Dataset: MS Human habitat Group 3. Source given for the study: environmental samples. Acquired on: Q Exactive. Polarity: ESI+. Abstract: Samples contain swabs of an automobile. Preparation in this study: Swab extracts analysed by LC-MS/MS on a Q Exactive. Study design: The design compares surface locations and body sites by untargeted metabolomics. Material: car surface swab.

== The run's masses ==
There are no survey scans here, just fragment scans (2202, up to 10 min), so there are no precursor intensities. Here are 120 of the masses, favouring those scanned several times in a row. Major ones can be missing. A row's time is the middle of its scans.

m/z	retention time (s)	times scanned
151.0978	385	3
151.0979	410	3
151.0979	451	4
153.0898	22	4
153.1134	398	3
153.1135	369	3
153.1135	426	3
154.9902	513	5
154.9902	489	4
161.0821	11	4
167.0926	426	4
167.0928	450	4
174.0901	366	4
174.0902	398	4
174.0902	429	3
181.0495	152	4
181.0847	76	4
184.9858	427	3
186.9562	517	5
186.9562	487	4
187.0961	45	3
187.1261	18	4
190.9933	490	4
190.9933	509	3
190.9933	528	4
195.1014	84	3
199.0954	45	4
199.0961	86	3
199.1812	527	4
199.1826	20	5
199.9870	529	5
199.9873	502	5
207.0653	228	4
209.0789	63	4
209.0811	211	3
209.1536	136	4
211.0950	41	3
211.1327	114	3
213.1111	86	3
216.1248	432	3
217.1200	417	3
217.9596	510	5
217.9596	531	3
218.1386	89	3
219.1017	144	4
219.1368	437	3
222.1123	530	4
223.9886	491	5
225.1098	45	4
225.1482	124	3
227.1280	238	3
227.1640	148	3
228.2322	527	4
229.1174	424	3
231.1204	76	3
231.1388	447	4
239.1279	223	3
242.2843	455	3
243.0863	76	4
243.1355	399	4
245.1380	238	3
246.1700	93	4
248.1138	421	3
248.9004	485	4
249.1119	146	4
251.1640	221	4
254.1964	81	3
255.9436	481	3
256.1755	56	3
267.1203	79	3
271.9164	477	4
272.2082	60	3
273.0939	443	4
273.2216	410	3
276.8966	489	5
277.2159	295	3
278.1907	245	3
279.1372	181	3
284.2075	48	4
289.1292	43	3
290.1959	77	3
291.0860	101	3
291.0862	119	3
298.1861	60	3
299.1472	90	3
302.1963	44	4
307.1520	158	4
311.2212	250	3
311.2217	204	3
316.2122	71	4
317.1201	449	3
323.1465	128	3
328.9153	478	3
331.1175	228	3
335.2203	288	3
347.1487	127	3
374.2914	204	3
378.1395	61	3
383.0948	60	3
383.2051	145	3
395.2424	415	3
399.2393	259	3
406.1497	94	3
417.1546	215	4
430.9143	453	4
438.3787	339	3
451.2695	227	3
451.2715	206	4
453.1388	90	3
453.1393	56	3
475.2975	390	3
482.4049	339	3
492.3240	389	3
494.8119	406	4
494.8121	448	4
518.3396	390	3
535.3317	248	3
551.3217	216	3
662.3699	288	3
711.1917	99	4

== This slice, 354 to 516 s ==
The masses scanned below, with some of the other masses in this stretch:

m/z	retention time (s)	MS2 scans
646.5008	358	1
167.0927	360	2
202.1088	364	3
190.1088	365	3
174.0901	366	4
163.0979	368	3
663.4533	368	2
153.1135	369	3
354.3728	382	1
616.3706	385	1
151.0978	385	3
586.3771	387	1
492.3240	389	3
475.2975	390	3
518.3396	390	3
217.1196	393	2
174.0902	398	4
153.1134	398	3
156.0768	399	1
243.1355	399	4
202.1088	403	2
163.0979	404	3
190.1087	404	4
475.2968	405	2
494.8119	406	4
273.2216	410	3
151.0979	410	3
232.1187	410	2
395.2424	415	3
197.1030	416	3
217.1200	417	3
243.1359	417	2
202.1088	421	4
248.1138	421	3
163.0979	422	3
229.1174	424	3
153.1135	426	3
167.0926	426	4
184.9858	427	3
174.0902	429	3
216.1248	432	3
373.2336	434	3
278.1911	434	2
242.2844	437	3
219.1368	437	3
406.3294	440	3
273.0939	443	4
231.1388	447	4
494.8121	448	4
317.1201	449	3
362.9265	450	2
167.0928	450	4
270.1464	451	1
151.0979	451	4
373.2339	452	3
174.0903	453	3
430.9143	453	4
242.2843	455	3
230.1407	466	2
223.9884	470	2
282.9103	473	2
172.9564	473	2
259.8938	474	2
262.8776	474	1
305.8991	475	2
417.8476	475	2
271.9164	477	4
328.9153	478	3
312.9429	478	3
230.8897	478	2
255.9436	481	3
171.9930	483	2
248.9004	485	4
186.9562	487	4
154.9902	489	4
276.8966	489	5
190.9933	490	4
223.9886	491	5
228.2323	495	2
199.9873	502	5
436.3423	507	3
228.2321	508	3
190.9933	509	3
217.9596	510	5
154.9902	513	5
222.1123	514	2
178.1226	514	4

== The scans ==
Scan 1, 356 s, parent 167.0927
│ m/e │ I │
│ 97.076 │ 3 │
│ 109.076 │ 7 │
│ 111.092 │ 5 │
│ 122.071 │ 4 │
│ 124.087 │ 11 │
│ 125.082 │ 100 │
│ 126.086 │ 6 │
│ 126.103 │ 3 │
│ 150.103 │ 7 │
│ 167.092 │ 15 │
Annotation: Likely formula C7H10N4O ([M+H]+, ion C7H11N4O+). Confidence 0.95. Likely class: Organonitrogen compounds.
Candidates for C7H10N4O [M+H]+, with the chance of each:
- CC(=O)Nc1nc(C)nc(C)n1 (in silico) 0.06
- CC(=O)Nc1nnc(C)c(C)n1 (in silico) 0.05
- N-[6-(methylamino)pyrimidin-4-yl]acetamide, CNc1cc(NC(C)=O)ncn1 0.04
- other 0.85
Annotated peaks:
- 167.092: precursor
- 125.082: C5H9N4+ loss of C2H2O
- 124.087: C6H10N3+ loss of HNCO
- 111.092: C6H11N2+ loss of CN2O
- 109.076: C6H9N2+ loss of CH2N2O

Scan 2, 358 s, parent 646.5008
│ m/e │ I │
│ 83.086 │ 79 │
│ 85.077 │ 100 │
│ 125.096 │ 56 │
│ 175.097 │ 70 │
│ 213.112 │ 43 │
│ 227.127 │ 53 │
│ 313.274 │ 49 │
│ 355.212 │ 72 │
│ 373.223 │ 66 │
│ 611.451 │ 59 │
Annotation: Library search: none. Formula: undetermined. By mass alone: 85.077 C4H9N2+, 83.086 C6H11+.

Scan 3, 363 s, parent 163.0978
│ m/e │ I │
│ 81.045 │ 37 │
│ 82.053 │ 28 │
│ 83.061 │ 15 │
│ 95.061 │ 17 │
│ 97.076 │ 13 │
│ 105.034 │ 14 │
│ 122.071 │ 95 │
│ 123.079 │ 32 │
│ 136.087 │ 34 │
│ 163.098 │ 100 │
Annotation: Composition C8H11N4+; not identified further. Confidence 1.00.
Annotated peaks:
- 163.098: precursor
- 136.087: C7H10N3+ loss of HCN
- 122.071: C6H8N3+ loss of C2H3N
- 97.076: C5H9N2+ loss of C3H2N2
- 95.061: C5H7N2+ loss of C3H4N2
- 83.061: C4H7N2+ loss of C4H4N2
- 81.045: C4H5N2+ loss of C4H6N2

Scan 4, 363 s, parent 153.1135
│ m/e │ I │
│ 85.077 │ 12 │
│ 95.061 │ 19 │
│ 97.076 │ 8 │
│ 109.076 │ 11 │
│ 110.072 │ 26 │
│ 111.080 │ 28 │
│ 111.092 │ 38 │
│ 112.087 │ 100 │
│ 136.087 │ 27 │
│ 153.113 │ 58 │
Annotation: Composition C7H13N4+; not identified further. Confidence 1.00.
Annotated peaks:
- 153.113: precursor
- 136.087: C7H10N3+ loss of NH3
- 112.087: C5H10N3+ loss of C2H3N
- 111.092: C6H11N2+ loss of CH2N2
- 110.072: C5H8N3+ loss of C2H5N
- 109.076: C6H9N2+ loss of CH4N2
- 97.076: C5H9N2+ loss of C2H4N2
- 95.061: C5H7N2+ loss of C2H6N2
- 85.077: C4H9N2+ loss of C3H4N2

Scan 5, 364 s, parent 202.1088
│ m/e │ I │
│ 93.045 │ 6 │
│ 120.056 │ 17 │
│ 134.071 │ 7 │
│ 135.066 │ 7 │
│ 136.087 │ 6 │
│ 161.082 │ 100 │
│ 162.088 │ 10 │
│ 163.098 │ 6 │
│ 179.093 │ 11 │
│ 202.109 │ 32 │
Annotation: Composition C10H12N5+; not identified further. Confidence 0.99.
Annotated peaks:
- 202.109: precursor
- 163.098: C8H11N4+ loss of C2HN
- 161.082: C8H9N4+ loss of C2H3N
- 136.087: C7H10N3+ loss of C3H2N2
- 134.071: C7H8N3+ loss of C3H4N2
- 120.056: C6H6N3+ loss of C4H6N2
- 93.045: C5H5N2+ loss of C5H7N3

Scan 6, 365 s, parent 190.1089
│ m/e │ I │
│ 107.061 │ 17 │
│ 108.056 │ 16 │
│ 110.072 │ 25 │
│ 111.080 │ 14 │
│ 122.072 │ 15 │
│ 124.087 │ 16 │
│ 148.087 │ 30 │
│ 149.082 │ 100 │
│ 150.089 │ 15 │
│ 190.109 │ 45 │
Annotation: Composition C9H12N5+; not identified further. Confidence 0.97.
Annotated peaks:
- 190.109: precursor
- 149.082: C7H9N4+ loss of C2H3N
- 148.087: C8H10N3+ loss of CH2N2
- 124.087: C6H10N3+ loss of C3H2N2
- 122.072: C6H8N3+ loss of C3H4N2
- 110.072: C5H8N3+ loss of C4H4N2
- 108.056: C5H6N3+ loss of C4H6N2
- 107.061: C6H7N2+ loss of C3H5N3

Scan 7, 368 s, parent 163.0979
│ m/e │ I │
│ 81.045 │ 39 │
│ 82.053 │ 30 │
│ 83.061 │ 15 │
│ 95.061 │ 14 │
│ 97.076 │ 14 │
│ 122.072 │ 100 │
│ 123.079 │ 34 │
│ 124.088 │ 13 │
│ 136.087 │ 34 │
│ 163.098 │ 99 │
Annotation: Composition C8H11N4+; not identified further. Confidence 1.00.
Annotated peaks:
- 163.098: precursor
- 136.087: C7H10N3+ loss of HCN
- 124.088: C6H10N3+ loss of C2HN
- 122.072: C6H8N3+ loss of C2H3N
- 97.076: C5H9N2+ loss of C3H2N2
- 95.061: C5H7N2+ loss of C3H4N2
- 83.061: C4H7N2+ loss of C4H4N2
- 81.045: C4H5N2+ loss of C4H6N2

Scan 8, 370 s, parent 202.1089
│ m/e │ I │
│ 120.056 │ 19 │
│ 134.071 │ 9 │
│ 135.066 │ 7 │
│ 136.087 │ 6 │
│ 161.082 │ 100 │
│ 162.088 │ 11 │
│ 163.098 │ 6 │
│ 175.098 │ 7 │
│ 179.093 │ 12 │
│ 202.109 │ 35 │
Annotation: Composition C10H12N5+; not identified further. Confidence 0.99.
Annotated peaks:
- 202.109: precursor
- 175.098: C9H11N4+ loss of HCN
- 163.098: C8H11N4+ loss of C2HN
- 161.082: C8H9N4+ loss of C2H3N
- 136.087: C7H10N3+ loss of C3H2N2
- 134.071: C7H8N3+ loss of C3H4N2
- 120.056: C6H6N3+ loss of C4H6N2

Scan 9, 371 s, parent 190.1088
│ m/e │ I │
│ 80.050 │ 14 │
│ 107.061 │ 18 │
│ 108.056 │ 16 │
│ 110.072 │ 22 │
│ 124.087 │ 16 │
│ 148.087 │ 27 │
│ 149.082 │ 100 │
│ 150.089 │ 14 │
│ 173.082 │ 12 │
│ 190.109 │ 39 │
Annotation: Composition C9H12N5+; not identified further. Confidence 0.97.
Annotated peaks:
- 190.109: precursor
- 173.082: C9H9N4+ loss of NH3
- 149.082: C7H9N4+ loss of C2H3N
- 148.087: C8H10N3+ loss of CH2N2
- 124.087: C6H10N3+ loss of C3H2N2
- 110.072: C5H8N3+ loss of C4H4N2
- 108.056: C5H6N3+ loss of C4H6N2
- 107.061: C6H7N2+ loss of C3H5N3
- 80.050: C5H6N+ loss of C4H6N4

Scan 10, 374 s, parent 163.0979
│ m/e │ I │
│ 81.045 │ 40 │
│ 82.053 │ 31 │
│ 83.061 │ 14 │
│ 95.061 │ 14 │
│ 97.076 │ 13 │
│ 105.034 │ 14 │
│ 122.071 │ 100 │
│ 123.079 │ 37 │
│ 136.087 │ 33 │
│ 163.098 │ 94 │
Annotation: Composition C8H11N4+; not identified further. Confidence 1.00.
Annotated peaks:
- 163.098: precursor
- 136.087: C7H10N3+ loss of HCN
- 122.071: C6H8N3+ loss of C2H3N
- 97.076: C5H9N2+ loss of C3H2N2
- 95.061: C5H7N2+ loss of C3H4N2
- 83.061: C4H7N2+ loss of C4H4N2
- 81.045: C4H5N2+ loss of C4H6N2

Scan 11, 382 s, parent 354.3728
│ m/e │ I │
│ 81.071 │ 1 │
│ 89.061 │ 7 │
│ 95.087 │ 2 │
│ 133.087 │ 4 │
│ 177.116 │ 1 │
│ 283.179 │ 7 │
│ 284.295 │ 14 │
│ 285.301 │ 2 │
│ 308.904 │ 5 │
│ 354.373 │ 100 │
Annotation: [M+H]+ of C23H47NO; probably amylamine-C18:0, CCCCCCCCCCCCCCCCCC(=O)NCCCCC or a near isomer.

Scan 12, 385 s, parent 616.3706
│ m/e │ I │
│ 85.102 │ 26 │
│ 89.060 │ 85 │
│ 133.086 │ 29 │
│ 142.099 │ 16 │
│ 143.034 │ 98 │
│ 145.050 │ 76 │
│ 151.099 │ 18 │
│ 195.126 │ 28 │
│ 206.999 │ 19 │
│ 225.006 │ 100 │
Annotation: Tentative composition C28H58NO11S+. Confidence 0.80.
Annotated peaks:
- 225.006: C6H9O7S+
- 195.126: C11H17NO2+•
- 151.099: C9H13NO+•
- 145.050: C6H9O4+
- 143.034: C6H7O4+
- 133.086: C6H13O3+
- 89.060: C4H9O2+
- 85.102: C6H13+

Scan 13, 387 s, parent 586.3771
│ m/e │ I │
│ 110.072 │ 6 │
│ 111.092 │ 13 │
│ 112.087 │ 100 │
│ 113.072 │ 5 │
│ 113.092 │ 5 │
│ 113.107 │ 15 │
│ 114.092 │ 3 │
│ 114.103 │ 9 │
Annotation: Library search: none. Formula: undetermined. By mass alone: 114.103 C5H12N3+, 113.107 C6H13N2+, 112.087 C5H10N3+, 111.092 C6H11N2+, 110.072 C5H8N3+.

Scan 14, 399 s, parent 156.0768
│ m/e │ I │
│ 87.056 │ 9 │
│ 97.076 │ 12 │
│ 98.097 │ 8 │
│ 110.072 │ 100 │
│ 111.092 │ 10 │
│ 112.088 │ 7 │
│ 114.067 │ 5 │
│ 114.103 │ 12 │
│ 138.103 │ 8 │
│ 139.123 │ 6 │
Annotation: [M+H]+ of C6H9N3O2; best candidate, uncertain: histidine, NC(Cc1c[nH]cn1)C(=O)O. Confidence 0.54.
Candidates for C6H9N3O2 [M+H]+, with the chance of each:
- histidine, NC(Cc1c[nH]cn1)C(=O)O 0.54
- other 0.46
Annotated peaks:
- 114.067: C4H8N3O+ loss of C2H2O
- 110.072: C5H8N3+ loss of CH2O2
- 97.076: C5H9N2+ loss of CHNO2
- 87.056: C3H7N2O+ loss of C3H3NO

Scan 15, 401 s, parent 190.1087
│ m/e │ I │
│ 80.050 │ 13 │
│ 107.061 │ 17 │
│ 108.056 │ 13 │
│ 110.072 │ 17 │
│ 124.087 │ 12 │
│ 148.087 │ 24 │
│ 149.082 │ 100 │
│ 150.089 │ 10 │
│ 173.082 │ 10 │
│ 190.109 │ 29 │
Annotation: Composition C9H12N5+; not identified further. Confidence 0.97.
Annotated peaks:
- 190.109: precursor
- 173.082: C9H9N4+ loss of NH3
- 149.082: C7H9N4+ loss of C2H3N
- 148.087: C8H10N3+ loss of CH2N2
- 124.087: C6H10N3+ loss of C3H2N2
- 110.072: C5H8N3+ loss of C4H4N2
- 108.056: C5H6N3+ loss of C4H6N2
- 107.061: C6H7N2+ loss of C3H5N3
- 80.050: C5H6N+ loss of C4H6N4

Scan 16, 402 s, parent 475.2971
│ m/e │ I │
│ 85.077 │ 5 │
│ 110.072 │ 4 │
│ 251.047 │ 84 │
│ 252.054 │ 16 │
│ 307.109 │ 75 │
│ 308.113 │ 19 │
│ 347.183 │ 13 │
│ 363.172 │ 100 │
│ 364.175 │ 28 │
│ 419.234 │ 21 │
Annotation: Likely formula C28H43O4P ([M+H]+, ion C28H44O4P+). Confidence 0.90.
Annotated peaks:
- 419.234: C24H36O4P+ loss of C4H8
- 363.172: C20H28O4P+ loss of C8H16
- 307.109: C16H20O4P+ loss of C12H24
- 251.047: C12H12O4P+

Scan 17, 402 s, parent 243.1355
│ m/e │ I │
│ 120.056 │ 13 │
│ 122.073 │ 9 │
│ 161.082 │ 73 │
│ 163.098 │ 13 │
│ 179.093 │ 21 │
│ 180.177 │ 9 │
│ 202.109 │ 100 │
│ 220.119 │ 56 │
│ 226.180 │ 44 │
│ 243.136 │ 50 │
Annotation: Composition C12H15N6+; not identified further. This ion alone may not settle the call. Confidence 0.97.
Annotated peaks:
- 243.136: precursor
- 202.109: C10H12N5+ loss of C2H3N
- 163.098: C8H11N4+ loss of C4H4N2
- 161.082: C8H9N4+ loss of C4H6N2
- 120.056: C6H6N3+ loss of C6H9N3

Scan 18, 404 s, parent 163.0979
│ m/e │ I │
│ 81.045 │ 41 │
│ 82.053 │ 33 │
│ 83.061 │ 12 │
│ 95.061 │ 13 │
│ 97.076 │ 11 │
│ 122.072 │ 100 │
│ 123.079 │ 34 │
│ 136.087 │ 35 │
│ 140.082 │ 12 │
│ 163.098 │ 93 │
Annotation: Composition C8H11N4+; not identified further. Confidence 1.00.
Annotated peaks:
- 163.098: precursor
- 136.087: C7H10N3+ loss of HCN
- 122.072: C6H8N3+ loss of C2H3N
- 97.076: C5H9N2+ loss of C3H2N2
- 95.061: C5H7N2+ loss of C3H4N2
- 83.061: C4H7N2+ loss of C4H4N2
- 81.045: C4H5N2+ loss of C4H6N2

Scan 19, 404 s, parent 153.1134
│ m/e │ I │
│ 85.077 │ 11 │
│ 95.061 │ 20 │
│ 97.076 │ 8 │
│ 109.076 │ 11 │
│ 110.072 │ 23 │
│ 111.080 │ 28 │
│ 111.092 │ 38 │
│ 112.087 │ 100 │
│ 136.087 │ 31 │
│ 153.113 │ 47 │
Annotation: Composition C7H13N4+; not identified further. Confidence 1.00.
Annotated peaks:
- 153.113: precursor
- 136.087: C7H10N3+ loss of NH3
- 112.087: C5H10N3+ loss of C2H3N
- 111.092: C6H11N2+ loss of CH2N2
- 110.072: C5H8N3+ loss of C2H5N
- 109.076: C6H9N2+ loss of CH4N2
- 97.076: C5H9N2+ loss of C2H4N2
- 95.061: C5H7N2+ loss of C2H6N2
- 85.077: C4H9N2+ loss of C3H4N2

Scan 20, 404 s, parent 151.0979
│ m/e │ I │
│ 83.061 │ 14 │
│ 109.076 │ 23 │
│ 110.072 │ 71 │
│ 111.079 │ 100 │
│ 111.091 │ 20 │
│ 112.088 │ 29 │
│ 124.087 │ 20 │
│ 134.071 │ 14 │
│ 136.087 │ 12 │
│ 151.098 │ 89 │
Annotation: Composition C7H11N4+; not identified further. May be an in-source fragment. Confidence 0.99.
Annotated peaks:
- 151.098: precursor
- 134.071: C7H8N3+ loss of NH3
- 124.087: C6H10N3+ loss of HCN
- 112.088: C5H10N3+ loss of C2HN
- 111.091: C6H11N2+ loss of CN2
- 110.072: C5H8N3+ loss of C2H3N
- 109.076: C6H9N2+ loss of CH2N2
- 83.061: C4H7N2+ loss of C3H4N2

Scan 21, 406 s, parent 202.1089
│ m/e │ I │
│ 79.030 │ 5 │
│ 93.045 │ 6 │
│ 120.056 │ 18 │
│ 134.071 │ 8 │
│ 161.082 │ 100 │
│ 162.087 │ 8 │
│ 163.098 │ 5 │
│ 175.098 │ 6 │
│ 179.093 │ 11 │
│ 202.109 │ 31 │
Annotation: Composition C10H12N5+; not identified further. Confidence 0.99.
Annotated peaks:
- 202.109: precursor
- 175.098: C9H11N4+ loss of HCN
- 163.098: C8H11N4+ loss of C2HN
- 161.082: C8H9N4+ loss of C2H3N
- 134.071: C7H8N3+ loss of C3H4N2
- 120.056: C6H6N3+ loss of C4H6N2
- 93.045: C5H5N2+ loss of C5H7N3
- 79.030: C4H3N2+ loss of C6H9N3

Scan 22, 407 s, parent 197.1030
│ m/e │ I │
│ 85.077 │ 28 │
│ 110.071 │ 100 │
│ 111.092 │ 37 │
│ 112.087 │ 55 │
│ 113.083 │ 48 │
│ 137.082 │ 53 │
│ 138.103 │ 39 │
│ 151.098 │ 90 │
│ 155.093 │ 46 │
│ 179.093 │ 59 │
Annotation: Likely formula C8H12N4O2 ([M+H]+, ion C8H13N4O2+). Confidence 0.84.
Candidates for C8H12N4O2 [M+H]+, with the chance of each:
- 2-acetamido-3-(1H-imidazol-5-yl)propanamide, CC(=O)NC(Cc1cnc[nH]1)C(N)=O 0.09
- N-acetyl-2-amino-3-(1H-imidazol-5-yl)propanamide, CC(=O)NC(=O)C(N)Cc1cnc[nH]1 0.06
- CC(=N)NC(Cc1cnc[nH]1)C(=O)O (in silico) 0.03
- other 0.82
Annotated peaks:
- 179.093: C8H11N4O+ loss of H2O
- 155.093: C6H11N4O+ loss of C2H2O
- 151.098: C7H11N4+ loss of CH2O2
- 138.103: C7H12N3+ loss of CHNO2
- 137.082: C6H9N4+ loss of C2H4O2
- 113.083: C4H9N4+ loss of C4H4O2
- 112.087: C5H10N3+ loss of C3H3NO2
- 111.092: C6H11N2+ loss of C2H2N2O2
- 110.071: C5H8N3+ loss of C3H5NO2
- 85.077: C4H9N2+ loss of C4H4N2O2

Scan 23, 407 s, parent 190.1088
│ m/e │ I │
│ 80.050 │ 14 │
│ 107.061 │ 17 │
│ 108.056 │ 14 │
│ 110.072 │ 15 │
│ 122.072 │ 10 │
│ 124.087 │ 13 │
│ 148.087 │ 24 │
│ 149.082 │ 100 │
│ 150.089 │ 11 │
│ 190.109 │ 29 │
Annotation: Composition C9H12N5+; not identified further. Confidence 0.97.
Annotated peaks:
- 190.109: precursor
- 149.082: C7H9N4+ loss of C2H3N
- 148.087: C8H10N3+ loss of CH2N2
- 124.087: C6H10N3+ loss of C3H2N2
- 122.072: C6H8N3+ loss of C3H4N2
- 110.072: C5H8N3+ loss of C4H4N2
- 108.056: C5H6N3+ loss of C4H6N2
- 107.061: C6H7N2+ loss of C3H5N3
- 80.050: C5H6N+ loss of C4H6N4

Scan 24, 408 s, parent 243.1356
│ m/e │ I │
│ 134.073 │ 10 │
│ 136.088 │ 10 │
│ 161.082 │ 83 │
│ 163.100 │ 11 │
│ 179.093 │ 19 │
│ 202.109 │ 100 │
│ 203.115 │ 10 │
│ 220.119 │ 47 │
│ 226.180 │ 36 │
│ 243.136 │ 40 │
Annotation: Composition C12H15N6+; not identified further. This ion alone may not settle the call. Confidence 0.97.
Annotated peaks:
- 243.136: precursor
- 202.109: C10H12N5+ loss of C2H3N
- 161.082: C8H9N4+ loss of C4H6N2

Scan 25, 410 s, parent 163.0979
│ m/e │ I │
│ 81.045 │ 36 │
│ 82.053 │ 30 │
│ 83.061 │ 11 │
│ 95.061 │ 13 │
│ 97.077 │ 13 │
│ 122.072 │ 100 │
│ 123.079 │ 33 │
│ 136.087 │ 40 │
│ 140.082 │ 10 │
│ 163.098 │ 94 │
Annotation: Composition C8H11N4+; not identified further. Confidence 1.00.
Annotated peaks:
- 163.098: precursor
- 136.087: C7H10N3+ loss of HCN
- 122.072: C6H8N3+ loss of C2H3N
- 97.077: C5H9N2+ loss of C3H2N2
- 95.061: C5H7N2+ loss of C3H4N2
- 83.061: C4H7N2+ loss of C4H4N2
- 81.045: C4H5N2+ loss of C4H6N2

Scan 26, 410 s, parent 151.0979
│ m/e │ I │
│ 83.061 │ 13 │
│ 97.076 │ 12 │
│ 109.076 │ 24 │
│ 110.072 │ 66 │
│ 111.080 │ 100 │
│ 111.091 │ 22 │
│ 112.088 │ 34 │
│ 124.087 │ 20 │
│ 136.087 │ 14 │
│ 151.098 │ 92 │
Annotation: Composition C7H11N4+; not identified further. May be an in-source fragment. Confidence 0.99.
Annotated peaks:
- 151.098: precursor
- 124.087: C6H10N3+ loss of HCN
- 112.088: C5H10N3+ loss of C2HN
- 111.091: C6H11N2+ loss of CN2
- 110.072: C5H8N3+ loss of C2H3N
- 109.076: C6H9N2+ loss of CH2N2
- 97.076: C5H9N2+ loss of C2H2N2
- 83.061: C4H7N2+ loss of C3H4N2

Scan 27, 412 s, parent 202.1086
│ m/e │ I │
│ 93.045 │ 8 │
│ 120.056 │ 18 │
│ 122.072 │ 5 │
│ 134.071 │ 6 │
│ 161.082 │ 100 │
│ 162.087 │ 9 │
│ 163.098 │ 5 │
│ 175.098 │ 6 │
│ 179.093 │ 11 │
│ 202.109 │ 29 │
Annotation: Composition C10H12N5+; not identified further. Confidence 0.99.
Annotated peaks:
- 202.109: precursor
- 175.098: C9H11N4+ loss of HCN
- 163.098: C8H11N4+ loss of C2HN
- 161.082: C8H9N4+ loss of C2H3N
- 134.071: C7H8N3+ loss of C3H4N2
- 122.072: C6H8N3+ loss of C4H4N2
- 120.056: C6H6N3+ loss of C4H6N2
- 93.045: C5H5N2+ loss of C5H7N3

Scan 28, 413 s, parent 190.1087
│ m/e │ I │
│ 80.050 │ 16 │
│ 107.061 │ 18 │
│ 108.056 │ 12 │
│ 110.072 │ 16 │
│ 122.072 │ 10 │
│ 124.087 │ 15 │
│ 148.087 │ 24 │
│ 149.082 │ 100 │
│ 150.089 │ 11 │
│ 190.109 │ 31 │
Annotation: Composition C9H12N5+; not identified further. Confidence 0.97.
Annotated peaks:
- 190.109: precursor
- 149.082: C7H9N4+ loss of C2H3N
- 148.087: C8H10N3+ loss of CH2N2
- 124.087: C6H10N3+ loss of C3H2N2
- 122.072: C6H8N3+ loss of C3H4N2
- 110.072: C5H8N3+ loss of C4H4N2
- 108.056: C5H6N3+ loss of C4H6N2
- 107.061: C6H7N2+ loss of C3H5N3
- 80.050: C5H6N+ loss of C4H6N4

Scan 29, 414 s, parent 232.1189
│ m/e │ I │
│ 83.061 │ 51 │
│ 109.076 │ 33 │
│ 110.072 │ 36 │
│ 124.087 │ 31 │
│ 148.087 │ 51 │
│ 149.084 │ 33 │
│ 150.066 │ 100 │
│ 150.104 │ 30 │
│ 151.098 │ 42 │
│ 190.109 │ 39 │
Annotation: Tentative composition C11H14N5O+. This ion alone may not settle the call. Confidence 0.79.
Annotated peaks:
- 190.109: C9H12N5+ loss of C2H2O
- 151.098: C7H11N4+ loss of C4H3NO
- 150.066: C7H8N3O+ loss of C4H6N2
- 149.084: C9H11NO+•
- 148.087: C8H10N3+ loss of C3H4N2O
- 124.087: C6H10N3+ loss of C5H4N2O
- 110.072: C5H8N3+ loss of C6H6N2O
- 109.076: C6H9N2+ loss of C5H5N3O
- 83.061: C4H7N2+ loss of C7H7N3O

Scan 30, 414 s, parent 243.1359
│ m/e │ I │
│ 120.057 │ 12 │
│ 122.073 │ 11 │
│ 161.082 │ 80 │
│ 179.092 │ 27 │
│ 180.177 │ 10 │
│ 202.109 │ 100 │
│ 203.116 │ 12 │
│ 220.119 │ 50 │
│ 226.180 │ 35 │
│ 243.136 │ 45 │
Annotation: Composition C12H15N6+; not identified further. This ion alone may not settle the call. Confidence 0.94.
Annotated peaks:
- 243.136: precursor
- 203.116: C10H13N5+•
- 202.109: C10H12N5+ loss of C2H3N
- 161.082: C8H9N4+ loss of C4H6N2

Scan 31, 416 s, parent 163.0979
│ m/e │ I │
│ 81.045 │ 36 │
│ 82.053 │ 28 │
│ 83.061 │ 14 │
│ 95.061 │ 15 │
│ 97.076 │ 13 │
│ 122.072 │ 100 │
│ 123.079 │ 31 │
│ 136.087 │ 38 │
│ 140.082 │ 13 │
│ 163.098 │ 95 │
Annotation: Composition C8H11N4+; not identified further. Confidence 1.00.
Annotated peaks:
- 163.098: precursor
- 136.087: C7H10N3+ loss of HCN
- 122.072: C6H8N3+ loss of C2H3N
- 97.076: C5H9N2+ loss of C3H2N2
- 95.061: C5H7N2+ loss of C3H4N2
- 83.061: C4H7N2+ loss of C4H4N2
- 81.045: C4H5N2+ loss of C4H6N2

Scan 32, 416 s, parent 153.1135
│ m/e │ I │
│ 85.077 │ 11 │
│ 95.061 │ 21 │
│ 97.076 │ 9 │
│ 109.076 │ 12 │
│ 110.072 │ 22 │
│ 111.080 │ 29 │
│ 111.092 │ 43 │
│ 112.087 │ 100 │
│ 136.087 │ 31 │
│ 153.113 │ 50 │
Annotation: Composition C7H13N4+; not identified further. Confidence 1.00.
Annotated peaks:
- 153.113: precursor
- 136.087: C7H10N3+ loss of NH3
- 112.087: C5H10N3+ loss of C2H3N
- 111.092: C6H11N2+ loss of CH2N2
- 110.072: C5H8N3+ loss of C2H5N
- 109.076: C6H9N2+ loss of CH4N2
- 97.076: C5H9N2+ loss of C2H4N2
- 95.061: C5H7N2+ loss of C2H6N2
- 85.077: C4H9N2+ loss of C3H4N2

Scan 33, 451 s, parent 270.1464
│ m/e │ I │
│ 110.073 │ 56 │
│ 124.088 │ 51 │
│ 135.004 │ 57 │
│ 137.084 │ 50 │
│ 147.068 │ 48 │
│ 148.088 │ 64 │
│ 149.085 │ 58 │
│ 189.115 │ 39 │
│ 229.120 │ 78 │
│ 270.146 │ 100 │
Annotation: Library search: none. Formula: undetermined. Losses from the precursor: C6H10O4 to 124.088.

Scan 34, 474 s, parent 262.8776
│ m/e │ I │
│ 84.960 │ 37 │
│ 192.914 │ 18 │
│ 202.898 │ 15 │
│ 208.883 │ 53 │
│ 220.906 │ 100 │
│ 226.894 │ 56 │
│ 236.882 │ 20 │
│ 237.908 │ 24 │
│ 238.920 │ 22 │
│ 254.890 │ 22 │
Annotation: Reads as inorganic or metal-containing ion. Confidence 0.80.

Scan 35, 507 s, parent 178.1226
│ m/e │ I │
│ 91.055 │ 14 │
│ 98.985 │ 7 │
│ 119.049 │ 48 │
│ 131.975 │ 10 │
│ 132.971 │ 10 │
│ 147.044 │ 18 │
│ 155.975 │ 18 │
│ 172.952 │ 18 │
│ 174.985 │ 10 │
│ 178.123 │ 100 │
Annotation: Tentative composition C11H16NO+.

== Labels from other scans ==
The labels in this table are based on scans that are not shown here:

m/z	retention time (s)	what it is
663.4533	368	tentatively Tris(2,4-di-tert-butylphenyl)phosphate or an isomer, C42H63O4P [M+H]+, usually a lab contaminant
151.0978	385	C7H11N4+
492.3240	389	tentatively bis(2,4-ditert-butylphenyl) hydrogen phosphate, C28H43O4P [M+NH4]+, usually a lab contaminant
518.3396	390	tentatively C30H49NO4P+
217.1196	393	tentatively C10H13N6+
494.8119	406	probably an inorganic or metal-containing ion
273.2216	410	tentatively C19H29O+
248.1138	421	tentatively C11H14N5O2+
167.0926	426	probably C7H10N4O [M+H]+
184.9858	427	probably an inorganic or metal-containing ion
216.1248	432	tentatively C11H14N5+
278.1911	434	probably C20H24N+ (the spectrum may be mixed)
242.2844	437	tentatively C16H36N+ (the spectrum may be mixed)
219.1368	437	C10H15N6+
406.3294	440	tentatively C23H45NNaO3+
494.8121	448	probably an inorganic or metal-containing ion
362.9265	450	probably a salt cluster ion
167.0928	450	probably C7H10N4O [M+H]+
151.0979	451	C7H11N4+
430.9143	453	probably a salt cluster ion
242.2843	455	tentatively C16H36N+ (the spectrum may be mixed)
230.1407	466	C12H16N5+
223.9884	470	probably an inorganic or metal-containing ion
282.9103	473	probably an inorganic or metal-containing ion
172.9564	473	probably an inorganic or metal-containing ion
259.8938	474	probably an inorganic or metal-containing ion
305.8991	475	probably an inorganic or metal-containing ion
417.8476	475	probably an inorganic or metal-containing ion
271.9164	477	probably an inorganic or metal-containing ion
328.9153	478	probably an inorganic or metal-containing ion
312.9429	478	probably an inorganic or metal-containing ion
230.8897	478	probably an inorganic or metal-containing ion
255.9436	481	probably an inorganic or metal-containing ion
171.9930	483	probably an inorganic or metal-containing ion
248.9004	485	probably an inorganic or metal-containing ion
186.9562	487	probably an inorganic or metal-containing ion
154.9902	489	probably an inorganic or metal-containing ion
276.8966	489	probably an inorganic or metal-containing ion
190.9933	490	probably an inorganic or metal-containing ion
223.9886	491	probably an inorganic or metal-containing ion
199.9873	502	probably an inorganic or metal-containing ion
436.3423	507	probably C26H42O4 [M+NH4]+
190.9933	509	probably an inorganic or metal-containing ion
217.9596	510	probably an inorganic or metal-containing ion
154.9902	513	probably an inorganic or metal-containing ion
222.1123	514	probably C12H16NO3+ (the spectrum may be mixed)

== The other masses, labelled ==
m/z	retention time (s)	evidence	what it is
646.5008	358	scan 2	unknown
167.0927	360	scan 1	probably C7H10N4O [M+H]+
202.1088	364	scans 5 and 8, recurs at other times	C10H12N5+ (perhaps background, or a peak's tail)
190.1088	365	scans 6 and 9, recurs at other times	C9H12N5+ (perhaps background, or a peak's tail)
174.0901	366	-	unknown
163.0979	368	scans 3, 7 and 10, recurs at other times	C8H11N4+ (perhaps background, or a peak's tail)
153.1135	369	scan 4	C7H13N4+
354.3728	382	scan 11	likely amylamine-C18:0 or an isomer, C23H47NO [M+H]+
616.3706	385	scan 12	tentatively C28H58NO11S+
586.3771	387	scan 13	unknown
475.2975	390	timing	probably [M+H]+ of the molecule that gives 492.3240 (C28H43O4P), usually a lab contaminant
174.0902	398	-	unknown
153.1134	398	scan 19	C7H13N4+
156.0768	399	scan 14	tentatively histidine, C6H9N3O2 [M+H]+
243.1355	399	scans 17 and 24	probably C12H15N6+
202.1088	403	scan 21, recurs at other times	C10H12N5+ (perhaps background, or a peak's tail)
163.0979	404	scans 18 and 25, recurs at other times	C8H11N4+ (perhaps background, or a peak's tail)
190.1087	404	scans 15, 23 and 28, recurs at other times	C9H12N5+ (perhaps background, or a peak's tail)
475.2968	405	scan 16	probably C28H43O4P [M+H]+
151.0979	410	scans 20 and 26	C7H11N4+
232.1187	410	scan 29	tentatively C11H14N5O+
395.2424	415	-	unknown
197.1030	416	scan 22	probably C8H12N4O2 [M+H]+
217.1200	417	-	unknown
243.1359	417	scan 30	probably C12H15N6+
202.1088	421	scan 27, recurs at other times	C10H12N5+ (perhaps background, or a peak's tail)
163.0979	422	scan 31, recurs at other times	C8H11N4+ (perhaps background, or a peak's tail)
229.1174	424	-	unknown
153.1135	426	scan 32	C7H13N4+
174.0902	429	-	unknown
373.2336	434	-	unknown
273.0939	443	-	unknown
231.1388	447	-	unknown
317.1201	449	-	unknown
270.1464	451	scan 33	unknown
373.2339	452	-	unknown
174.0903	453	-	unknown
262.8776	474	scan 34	probably an inorganic or metal-containing ion
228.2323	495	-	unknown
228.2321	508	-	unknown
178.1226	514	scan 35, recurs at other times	tentatively C11H16NO+ (perhaps background, or a peak's tail)

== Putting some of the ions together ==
- At 389 s, 2 masses probably come from one molecule, tentatively bis(2,4-ditert-butylphenyl) hydrogen phosphate (C28H43O4P), usually a lab contaminant: 492.3240 [M+NH4]+ and 475.2975 [M+H]+.